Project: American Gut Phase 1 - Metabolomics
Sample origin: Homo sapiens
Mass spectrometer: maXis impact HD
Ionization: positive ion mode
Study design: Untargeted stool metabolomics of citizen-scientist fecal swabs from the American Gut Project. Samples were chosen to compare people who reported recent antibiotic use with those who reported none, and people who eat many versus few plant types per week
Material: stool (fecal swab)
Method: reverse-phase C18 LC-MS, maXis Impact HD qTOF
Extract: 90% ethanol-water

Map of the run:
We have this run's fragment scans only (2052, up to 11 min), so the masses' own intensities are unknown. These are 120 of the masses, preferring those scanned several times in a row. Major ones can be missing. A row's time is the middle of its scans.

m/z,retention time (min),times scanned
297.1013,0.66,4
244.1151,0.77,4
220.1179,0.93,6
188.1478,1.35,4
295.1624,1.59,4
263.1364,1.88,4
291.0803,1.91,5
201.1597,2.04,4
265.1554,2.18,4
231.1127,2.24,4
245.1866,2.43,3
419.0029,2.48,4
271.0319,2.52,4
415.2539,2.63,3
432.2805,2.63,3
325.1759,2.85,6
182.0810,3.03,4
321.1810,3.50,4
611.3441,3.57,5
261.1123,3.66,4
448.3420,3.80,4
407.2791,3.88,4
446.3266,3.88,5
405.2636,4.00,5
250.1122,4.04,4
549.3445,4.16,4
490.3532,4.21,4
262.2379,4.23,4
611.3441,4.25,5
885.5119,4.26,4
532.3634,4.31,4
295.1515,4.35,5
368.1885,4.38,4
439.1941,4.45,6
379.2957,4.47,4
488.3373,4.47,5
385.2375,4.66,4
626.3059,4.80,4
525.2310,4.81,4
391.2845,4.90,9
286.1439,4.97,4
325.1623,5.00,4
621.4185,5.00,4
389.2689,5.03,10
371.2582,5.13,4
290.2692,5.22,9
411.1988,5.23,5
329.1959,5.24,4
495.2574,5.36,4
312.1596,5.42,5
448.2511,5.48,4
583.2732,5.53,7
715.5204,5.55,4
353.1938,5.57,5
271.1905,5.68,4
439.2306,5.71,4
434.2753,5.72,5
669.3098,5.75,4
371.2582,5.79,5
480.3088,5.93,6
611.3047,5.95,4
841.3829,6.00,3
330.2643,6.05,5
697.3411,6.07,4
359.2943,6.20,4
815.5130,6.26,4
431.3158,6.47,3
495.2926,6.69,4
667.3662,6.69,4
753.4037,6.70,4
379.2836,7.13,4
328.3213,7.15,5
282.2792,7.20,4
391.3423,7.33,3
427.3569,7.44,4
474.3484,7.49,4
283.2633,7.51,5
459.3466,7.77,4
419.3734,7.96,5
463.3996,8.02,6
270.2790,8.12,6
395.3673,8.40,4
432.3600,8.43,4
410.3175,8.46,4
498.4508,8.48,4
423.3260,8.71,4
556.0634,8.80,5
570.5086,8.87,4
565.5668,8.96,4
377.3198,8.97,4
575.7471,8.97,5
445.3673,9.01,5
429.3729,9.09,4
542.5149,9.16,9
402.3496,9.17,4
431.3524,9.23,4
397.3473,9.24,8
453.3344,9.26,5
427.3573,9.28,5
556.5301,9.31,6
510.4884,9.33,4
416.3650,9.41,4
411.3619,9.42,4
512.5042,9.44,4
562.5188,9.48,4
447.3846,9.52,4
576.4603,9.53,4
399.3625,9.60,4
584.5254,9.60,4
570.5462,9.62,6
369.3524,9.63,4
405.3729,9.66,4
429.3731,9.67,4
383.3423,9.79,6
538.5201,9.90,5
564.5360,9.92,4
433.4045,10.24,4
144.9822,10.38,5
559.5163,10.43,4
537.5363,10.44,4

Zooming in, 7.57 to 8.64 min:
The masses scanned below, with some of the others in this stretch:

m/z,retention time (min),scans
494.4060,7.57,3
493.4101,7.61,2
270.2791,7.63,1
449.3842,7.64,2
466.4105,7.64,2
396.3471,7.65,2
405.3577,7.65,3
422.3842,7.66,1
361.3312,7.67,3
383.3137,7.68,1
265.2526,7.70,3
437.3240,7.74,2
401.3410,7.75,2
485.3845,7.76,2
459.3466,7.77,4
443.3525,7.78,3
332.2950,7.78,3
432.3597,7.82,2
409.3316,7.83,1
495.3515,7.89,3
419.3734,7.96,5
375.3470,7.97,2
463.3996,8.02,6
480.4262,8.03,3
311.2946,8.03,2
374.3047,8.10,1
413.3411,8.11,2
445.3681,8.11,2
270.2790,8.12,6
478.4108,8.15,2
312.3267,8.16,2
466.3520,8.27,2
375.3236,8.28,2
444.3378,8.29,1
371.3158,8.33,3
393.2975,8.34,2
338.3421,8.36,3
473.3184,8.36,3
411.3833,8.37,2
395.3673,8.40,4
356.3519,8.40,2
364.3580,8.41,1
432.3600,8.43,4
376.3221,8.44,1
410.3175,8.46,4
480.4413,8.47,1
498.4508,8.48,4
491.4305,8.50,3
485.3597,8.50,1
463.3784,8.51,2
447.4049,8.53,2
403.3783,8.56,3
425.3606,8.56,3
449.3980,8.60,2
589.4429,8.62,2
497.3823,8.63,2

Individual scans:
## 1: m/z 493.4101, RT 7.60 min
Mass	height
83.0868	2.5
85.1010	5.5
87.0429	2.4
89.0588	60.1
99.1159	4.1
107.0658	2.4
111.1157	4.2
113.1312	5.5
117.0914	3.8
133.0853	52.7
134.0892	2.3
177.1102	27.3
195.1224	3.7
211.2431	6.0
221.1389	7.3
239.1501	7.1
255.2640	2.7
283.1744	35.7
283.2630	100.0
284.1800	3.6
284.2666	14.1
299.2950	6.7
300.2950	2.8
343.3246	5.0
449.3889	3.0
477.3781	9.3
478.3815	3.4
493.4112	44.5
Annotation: Likely formula C27H56O7 ([M+H]+, ion C27H57O7+). Class: Organooxygen compounds. A better scan would help confirm this.
Chance of each structure for C27H56O7 [M+H]+: CCCCCCCCCCCCCCCOCCOCCOCCOCCOCCOCCO (0.41); CC(C)CCCC(C)CCCC(C)CCOCCOCCOCCOCCOCCOCCO (0.03); other (0.56)
Assigned peaks: 85.1010 C6H13+; 99.1159 C7H15+; 111.1157 C8H15+; 113.1312 C8H17+; 283.1744 C12H27O7+; 477.3781 C26H53O7+ (loss of CH4); 493.4112 precursor

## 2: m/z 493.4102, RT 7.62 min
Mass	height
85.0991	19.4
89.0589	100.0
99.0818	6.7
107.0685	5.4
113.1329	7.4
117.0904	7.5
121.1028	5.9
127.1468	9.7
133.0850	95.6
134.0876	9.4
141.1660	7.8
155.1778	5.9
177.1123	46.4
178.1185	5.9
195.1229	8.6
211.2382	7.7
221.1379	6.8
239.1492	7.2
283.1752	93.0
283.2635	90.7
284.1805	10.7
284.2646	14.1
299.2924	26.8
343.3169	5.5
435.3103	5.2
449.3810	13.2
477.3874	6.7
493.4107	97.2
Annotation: Likely formula C27H56O7 ([M+H]+, ion C27H57O7+).
Chance of each structure for C27H56O7 [M+H]+: CCCCCCCCCCCCCCCOCCOCCOCCOCCOCCOCCO (0.45); other (0.55)
Assigned peaks: 113.1329 C8H17+; 117.0904 C6H13O2+; 127.1468 C9H19+; 195.1229 C8H19O5+; 283.1752 C12H27O7+; 449.3810 C25H53O6+ (loss of C2H4O); 493.4107 precursor

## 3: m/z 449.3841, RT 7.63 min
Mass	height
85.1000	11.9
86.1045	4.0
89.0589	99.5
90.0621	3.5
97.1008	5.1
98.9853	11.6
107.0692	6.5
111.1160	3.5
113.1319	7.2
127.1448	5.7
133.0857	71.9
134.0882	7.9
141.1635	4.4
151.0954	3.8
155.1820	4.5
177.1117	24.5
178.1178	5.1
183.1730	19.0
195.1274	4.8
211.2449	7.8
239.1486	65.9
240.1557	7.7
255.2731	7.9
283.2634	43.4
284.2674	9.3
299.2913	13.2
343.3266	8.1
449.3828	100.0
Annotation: Tentatively CCCCCCCCCCCCCCCOCCOCCOCCOCCOCCO or a related isomer (C25H52O6, [M+H]+). Class: Organooxygen compounds.
Chance of each structure for C25H52O6 [M+H]+: CCCCCCCCCCCCCCCOCCOCCOCCOCCOCCO (0.40); other (0.60)
Assigned peaks: 85.1000 C6H13+; 97.1008 C7H13+; 107.0692 C4H11O3+; 113.1319 C8H17+; 141.1635 C10H21+; 183.1730 C12H23O+; 239.1486 C10H23O6+; 449.3828 precursor

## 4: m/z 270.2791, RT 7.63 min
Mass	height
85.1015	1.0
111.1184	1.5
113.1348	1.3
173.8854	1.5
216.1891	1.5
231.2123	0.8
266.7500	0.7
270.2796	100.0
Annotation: Best ion formula, uncertain: C17H36NO+.

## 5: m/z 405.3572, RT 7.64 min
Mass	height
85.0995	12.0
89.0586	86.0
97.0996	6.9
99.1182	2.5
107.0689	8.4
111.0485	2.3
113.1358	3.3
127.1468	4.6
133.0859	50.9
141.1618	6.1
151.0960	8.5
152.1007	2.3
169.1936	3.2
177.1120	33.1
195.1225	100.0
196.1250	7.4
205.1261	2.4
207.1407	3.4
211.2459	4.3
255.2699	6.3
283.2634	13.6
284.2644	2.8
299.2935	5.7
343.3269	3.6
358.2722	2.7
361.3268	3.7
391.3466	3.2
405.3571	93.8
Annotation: Best ion formula, uncertain: C23H49O5+. A better scan would help confirm this.
Chance of each structure for C23H48O5 [M+H]+: 2-[2-[2-(2-pentadecoxyethoxy)ethoxy]ethoxy]ethanol, CCCCCCCCCCCCCCCOCCOCCOCCOCCO (0.29); 2-[2-[2-(2-pentadecan-8-yloxyethoxy)ethoxy]ethoxy]ethanol, CCCCCCCC(CCCCCCC)OCCOCCOCCOCCO (0.03); other (0.68)
Assigned peaks: 127.1468 C9H19+; 151.0960 C6H15O4+; 195.1225 C8H19O5+; 299.2935 C19H39O2+; 405.3571 precursor

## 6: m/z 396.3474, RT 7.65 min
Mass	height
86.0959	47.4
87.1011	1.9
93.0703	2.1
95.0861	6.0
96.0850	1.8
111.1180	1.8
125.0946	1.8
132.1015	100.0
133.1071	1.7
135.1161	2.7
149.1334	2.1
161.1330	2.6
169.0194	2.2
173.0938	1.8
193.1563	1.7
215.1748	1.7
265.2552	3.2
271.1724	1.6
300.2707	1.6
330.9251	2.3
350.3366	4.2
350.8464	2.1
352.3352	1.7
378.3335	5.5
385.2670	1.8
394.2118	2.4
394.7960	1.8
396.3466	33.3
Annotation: A weak lead: FA 18:1 amide of leucine, C24H45NO3, [M+H]+. A better scan would help confirm this.
Assigned peaks: 86.0959 C5H12N+; 95.0861 C7H11+; 132.1015 C6H14NO2+; 396.3466 precursor

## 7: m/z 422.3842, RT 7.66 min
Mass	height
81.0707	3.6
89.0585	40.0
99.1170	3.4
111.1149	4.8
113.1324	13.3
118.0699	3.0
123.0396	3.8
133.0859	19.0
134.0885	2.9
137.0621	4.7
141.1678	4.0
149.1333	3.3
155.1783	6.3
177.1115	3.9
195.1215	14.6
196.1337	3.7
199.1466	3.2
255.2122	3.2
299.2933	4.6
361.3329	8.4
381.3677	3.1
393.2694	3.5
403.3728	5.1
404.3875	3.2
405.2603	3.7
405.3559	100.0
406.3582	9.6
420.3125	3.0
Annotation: Best ion formula, uncertain: C23H52NO5+.
Chance of each structure for C23H48O5 [M+NH4]+: 2-[2-[2-(2-pentadecoxyethoxy)ethoxy]ethoxy]ethanol, CCCCCCCCCCCCCCCOCCOCCOCCOCCO (0.38); other (0.62)
Assigned peaks: 113.1324 C8H17+; 155.1783 C11H23+; 195.1215 C8H19O5+; 405.3559 C23H49O5+ (loss of NH3)

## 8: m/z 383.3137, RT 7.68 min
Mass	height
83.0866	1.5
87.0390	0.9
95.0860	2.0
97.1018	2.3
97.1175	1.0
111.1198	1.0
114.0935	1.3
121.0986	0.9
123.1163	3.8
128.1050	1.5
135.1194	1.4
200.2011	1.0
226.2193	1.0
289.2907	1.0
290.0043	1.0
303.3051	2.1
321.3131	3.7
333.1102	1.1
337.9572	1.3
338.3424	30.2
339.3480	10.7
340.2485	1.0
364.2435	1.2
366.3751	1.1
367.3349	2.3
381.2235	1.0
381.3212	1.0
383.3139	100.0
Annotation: Ion formula C21H44NaO4+; adduct and structure open. Another ion of the same compound would help confirm this.

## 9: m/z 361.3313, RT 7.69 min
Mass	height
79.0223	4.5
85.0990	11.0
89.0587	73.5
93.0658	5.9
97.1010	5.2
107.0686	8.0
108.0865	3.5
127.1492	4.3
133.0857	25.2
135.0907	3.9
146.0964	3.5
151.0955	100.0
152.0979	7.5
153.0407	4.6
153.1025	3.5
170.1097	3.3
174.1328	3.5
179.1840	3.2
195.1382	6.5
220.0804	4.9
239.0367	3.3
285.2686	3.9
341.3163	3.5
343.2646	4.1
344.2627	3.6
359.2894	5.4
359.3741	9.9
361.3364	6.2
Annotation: Tentatively 2-[2-(2-pentadecoxyethoxy)ethoxy]ethanol, CCCCCCCCCCCCCCCOCCOCCOCCO or a related isomer (C21H44O4, [M+H]+). Class: Organooxygen compounds. A better scan would help confirm this.
Assigned peaks: 97.1010 C7H13+; 151.0955 C6H15O4+

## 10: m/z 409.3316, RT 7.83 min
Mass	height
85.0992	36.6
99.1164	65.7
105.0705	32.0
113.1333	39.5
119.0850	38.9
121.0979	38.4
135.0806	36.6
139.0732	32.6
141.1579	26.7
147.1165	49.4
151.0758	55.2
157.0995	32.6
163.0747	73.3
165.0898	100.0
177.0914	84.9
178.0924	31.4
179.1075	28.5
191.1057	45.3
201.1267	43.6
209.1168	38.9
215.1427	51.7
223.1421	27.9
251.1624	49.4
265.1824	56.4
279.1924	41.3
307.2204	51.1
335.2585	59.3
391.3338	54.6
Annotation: Best ion formula, uncertain: C25H45O4+.
Assigned peaks: 99.1164 C7H15+; 105.0705 C8H9+; 119.0850 C9H11+; 135.0806 C9H11O+; 147.1165 C11H15+; 151.0758 C9H11O2+; 163.0747 C10H11O2+; 165.0898 C10H13O2+; 177.0914 C11H13O2+; 191.1057 C12H15O2+; 201.1267 C14H17O+; 209.1168 C12H17O3+; 215.1427 C15H19O+; 251.1624 C15H23O3+

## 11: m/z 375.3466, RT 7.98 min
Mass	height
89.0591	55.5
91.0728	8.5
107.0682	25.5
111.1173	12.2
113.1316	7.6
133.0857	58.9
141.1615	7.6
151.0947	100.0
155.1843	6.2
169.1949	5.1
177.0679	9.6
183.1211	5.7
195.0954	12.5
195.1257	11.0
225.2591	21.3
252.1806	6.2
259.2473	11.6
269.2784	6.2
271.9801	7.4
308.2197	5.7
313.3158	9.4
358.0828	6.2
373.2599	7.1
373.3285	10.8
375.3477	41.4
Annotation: Best ion formula, uncertain: C22H47O4+. A better scan would help confirm this.

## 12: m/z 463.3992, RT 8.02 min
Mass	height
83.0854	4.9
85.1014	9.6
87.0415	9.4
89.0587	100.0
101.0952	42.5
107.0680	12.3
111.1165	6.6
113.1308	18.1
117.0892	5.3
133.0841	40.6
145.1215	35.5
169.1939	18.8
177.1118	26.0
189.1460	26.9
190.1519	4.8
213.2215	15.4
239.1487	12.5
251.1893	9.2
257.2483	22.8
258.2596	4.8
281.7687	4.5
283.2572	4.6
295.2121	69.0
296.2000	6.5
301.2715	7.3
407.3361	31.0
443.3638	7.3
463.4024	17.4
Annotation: Likely formula C26H54O6 ([M+H]+, ion C26H55O6+). Class: Organooxygen compounds.
Chance of each structure for C26H54O6 [M+H]+: CCCCCCCCCCCCOCCOCCOCCOCCOCCOCCCC (0.48); other (0.52)
Assigned peaks: 83.0854 C6H11+; 85.1014 C6H13+; 101.0952 C6H13O+; 111.1165 C8H15+; 145.1215 C8H17O2+; 169.1939 C12H25+; 213.2215 C14H29O+; 239.1487 C10H23O6+; 407.3361 C22H47O6+ (loss of C4H8); 463.4024 precursor

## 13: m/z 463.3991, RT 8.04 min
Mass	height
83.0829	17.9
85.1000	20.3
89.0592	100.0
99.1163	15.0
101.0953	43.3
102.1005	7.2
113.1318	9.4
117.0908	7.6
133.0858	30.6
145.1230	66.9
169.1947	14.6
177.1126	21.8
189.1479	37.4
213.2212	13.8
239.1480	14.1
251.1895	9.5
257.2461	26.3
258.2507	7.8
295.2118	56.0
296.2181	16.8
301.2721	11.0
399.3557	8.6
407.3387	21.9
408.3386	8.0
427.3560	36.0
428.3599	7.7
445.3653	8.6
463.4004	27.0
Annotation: Likely formula C26H54O6 ([M+H]+, ion C26H55O6+).
Chance of each structure for C26H54O6 [M+H]+: CCCCCCCCCCCCOCCOCCOCCOCCOCCOCCCC (0.48); other (0.52)
Assigned peaks: 85.1000 C6H13+; 99.1163 C7H15+; 101.0953 C6H13O+; 113.1318 C8H17+; 117.0908 C6H13O2+; 169.1947 C12H25+; 189.1479 C10H21O3+; 213.2212 C14H29O+; 239.1480 C10H23O6+; 257.2461 C16H33O2+; 301.2721 C18H37O3+; 463.4004 precursor

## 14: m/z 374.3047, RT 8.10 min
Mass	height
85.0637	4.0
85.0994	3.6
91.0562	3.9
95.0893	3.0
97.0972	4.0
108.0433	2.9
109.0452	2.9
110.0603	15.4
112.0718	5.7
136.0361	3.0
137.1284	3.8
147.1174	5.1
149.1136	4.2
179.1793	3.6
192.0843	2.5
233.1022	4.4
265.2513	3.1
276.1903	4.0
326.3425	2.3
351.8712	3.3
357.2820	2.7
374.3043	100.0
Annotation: Best ion formula, uncertain: C24H40NO2+. A better scan would help confirm this.

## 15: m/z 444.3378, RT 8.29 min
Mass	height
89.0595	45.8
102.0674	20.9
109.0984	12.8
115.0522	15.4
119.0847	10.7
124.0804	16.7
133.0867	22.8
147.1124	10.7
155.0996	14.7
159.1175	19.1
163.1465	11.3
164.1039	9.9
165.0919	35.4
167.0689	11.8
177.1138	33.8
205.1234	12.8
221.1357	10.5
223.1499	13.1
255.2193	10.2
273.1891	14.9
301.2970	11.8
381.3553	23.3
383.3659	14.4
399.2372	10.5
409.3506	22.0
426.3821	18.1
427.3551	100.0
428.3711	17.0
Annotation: Fragments with one fitting formula: 147.1124 C6H15N2O2+, 119.0847 C9H11+, 89.0595 C4H9O2+.

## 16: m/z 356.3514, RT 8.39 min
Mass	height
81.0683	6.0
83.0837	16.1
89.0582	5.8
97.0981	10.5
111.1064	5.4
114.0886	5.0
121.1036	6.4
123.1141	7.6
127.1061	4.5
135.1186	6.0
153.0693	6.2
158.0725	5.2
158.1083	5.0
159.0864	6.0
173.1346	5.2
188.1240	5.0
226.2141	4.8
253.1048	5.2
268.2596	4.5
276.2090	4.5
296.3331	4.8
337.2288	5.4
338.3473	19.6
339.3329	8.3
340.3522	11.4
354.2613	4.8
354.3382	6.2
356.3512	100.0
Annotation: Ion formula C22H46NO2+; adduct and structure open. A better scan would help confirm this.

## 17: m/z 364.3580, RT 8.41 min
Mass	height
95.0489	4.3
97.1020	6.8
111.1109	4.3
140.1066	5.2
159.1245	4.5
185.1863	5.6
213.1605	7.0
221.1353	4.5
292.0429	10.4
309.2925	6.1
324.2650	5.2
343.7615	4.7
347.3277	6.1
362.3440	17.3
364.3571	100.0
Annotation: Best ion formula, uncertain: C24H46NO+. A better scan would help confirm this.

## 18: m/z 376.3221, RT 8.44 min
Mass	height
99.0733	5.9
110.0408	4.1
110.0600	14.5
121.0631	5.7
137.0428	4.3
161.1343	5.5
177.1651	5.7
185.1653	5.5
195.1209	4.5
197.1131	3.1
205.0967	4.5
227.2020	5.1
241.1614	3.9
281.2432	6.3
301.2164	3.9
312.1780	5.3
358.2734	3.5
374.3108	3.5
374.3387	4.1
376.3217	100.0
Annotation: Best ion formula, uncertain: C24H42NO2+. A better scan would help confirm this.

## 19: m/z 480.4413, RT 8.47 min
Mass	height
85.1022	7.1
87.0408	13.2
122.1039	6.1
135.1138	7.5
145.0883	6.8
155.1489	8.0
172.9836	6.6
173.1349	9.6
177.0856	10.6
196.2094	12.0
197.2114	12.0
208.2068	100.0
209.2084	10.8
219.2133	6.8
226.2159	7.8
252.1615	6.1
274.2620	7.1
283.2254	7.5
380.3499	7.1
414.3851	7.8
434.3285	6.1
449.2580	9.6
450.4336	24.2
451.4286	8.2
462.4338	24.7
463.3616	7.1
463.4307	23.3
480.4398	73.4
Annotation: Ion formula C30H58NO3+; adduct and structure open.

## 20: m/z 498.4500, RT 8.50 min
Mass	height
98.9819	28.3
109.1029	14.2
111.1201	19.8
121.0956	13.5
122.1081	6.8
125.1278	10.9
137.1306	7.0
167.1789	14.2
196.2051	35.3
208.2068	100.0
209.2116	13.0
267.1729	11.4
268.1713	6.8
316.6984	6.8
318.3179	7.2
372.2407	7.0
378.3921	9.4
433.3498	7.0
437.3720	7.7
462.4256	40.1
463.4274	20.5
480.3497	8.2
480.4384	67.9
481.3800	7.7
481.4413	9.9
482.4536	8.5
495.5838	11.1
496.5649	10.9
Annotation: Ion formula C30H60NO4+; adduct and structure open. A better scan would help confirm this.

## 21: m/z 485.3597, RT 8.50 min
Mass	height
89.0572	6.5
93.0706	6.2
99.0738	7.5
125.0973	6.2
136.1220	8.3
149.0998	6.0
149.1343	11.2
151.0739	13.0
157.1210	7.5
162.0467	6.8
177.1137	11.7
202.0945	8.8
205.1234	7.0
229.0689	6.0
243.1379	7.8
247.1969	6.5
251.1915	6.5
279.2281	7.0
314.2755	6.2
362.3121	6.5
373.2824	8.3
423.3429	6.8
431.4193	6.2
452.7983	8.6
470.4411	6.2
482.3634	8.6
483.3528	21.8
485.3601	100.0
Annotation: Best ion formula, uncertain: C29H50NaO4+. Another ion of the same compound would help confirm this.

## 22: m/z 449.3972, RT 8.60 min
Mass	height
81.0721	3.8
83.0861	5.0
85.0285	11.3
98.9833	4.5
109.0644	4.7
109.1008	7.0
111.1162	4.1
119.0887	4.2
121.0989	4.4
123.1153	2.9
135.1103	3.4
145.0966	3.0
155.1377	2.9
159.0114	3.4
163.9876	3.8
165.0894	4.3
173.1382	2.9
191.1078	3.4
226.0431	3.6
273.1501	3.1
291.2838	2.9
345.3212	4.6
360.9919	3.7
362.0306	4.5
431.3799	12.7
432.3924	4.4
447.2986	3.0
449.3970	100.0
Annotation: Best ion formula, uncertain: C29H53O3+. A better scan would help confirm this.

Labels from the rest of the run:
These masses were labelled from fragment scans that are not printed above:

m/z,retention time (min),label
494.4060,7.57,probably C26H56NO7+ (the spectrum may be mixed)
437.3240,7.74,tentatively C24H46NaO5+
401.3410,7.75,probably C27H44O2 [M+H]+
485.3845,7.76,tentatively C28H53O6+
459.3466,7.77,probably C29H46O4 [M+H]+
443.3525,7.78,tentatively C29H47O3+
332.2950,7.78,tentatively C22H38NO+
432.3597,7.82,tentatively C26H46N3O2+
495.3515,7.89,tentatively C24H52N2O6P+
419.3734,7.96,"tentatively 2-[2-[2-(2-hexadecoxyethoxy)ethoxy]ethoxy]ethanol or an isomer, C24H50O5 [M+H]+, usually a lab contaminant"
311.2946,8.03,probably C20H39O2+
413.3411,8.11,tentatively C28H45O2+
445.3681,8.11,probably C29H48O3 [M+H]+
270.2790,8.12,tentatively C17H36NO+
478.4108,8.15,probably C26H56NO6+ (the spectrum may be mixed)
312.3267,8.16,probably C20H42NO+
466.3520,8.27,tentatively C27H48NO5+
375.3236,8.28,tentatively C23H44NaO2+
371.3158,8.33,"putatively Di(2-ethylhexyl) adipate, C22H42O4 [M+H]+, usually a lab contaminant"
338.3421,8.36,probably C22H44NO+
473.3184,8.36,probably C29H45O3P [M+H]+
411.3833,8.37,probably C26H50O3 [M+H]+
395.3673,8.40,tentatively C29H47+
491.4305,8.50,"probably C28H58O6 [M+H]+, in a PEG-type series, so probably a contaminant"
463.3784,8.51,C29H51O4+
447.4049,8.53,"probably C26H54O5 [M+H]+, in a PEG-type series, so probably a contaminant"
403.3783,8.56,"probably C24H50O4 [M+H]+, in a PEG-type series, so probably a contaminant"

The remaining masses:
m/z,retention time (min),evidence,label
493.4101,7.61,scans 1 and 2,probably C27H56O7 [M+H]+
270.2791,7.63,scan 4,tentatively C17H36NO+
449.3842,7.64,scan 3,"tentatively CCCCCCCCCCCCCCCOCCOCCOCCOCCOCCO or an isomer, C25H52O6 [M+H]+, usually a lab contaminant"
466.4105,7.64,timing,"probably [M+NH4]+ of the molecule that gives 449.3842 (tentatively CCCCCCCCCCCCCCCOCCOCCOCCOCCOCCO or an isomer), usually a lab contaminant"
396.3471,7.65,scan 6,"tentatively FA 18:1 amide of leucine, C24H45NO3 [M+H]+"
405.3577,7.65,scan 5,tentatively C23H49O5+
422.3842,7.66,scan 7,tentatively C23H52NO5+
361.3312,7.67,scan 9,"tentatively 2-[2-(2-pentadecoxyethoxy)ethoxy]ethanol or an isomer, C21H44O4 [M+H]+, usually a lab contaminant"
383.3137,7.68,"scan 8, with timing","probably [M+Na]+ of the molecule that gives 361.3312 (tentatively 2-[2-(2-pentadecoxyethoxy)ethoxy]ethanol or an isomer), usually a lab contaminant"
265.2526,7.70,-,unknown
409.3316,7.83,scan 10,tentatively C25H45O4+
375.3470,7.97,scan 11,tentatively C22H47O4+
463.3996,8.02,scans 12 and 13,probably C26H54O6 [M+H]+
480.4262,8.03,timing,probably [M+NH4]+ of the molecule that gives 463.3996 (C26H54O6)
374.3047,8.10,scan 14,tentatively C24H40NO2+
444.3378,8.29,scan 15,unknown
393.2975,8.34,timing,"probably [M+Na]+ of the molecule that gives 371.3158 (putatively Di(2-ethylhexyl) adipate), usually a lab contaminant"
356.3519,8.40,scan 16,probably C22H46NO2+
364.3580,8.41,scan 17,tentatively C24H46NO+
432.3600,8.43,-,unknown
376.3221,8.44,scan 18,tentatively C24H42NO2+
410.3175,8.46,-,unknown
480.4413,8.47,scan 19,probably C30H58NO3+
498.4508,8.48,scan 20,probably C30H60NO4+
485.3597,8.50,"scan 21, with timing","tentatively C29H50NaO4+, though it may just be [M+K]+ of the molecule that gives 447.4049 (C26H54O5)"
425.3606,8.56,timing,"probably [M+Na]+ of the molecule that gives 403.3783 (C24H50O4), in a PEG-type series, so probably a contaminant"
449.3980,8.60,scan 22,tentatively C29H53O3+
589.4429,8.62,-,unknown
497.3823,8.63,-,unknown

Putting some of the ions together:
- At 7.64 min, 2 masses probably come from one molecule, tentatively CCCCCCCCCCCCCCCOCCOCCOCCOCCOCCO or an isomer (C25H52O6), usually a lab contaminant: 449.3842 [M+H]+ and 466.4105 [M+NH4]+.
- At 7.67 min, 2 masses probably come from one molecule, tentatively 2-[2-(2-pentadecoxyethoxy)ethoxy]ethanol or an isomer (C21H44O4), usually a lab contaminant: 361.3312 [M+H]+ and 383.3137 [M+Na]+.
- At 8.02 min, 2 masses probably come from one molecule, C26H54O6: 463.3996 [M+H]+ and 480.4262 [M+NH4]+.
- At 8.33 min, 2 masses probably come from one molecule, putatively Di(2-ethylhexyl) adipate (C22H42O4), usually a lab contaminant: 371.3158 [M+H]+ and 393.2975 [M+Na]+.
- At 8.56 min, 2 masses probably come from one molecule, C24H50O4, in a PEG-type series, so probably a contaminant: 403.3783 [M+H]+ and 425.3606 [M+Na]+.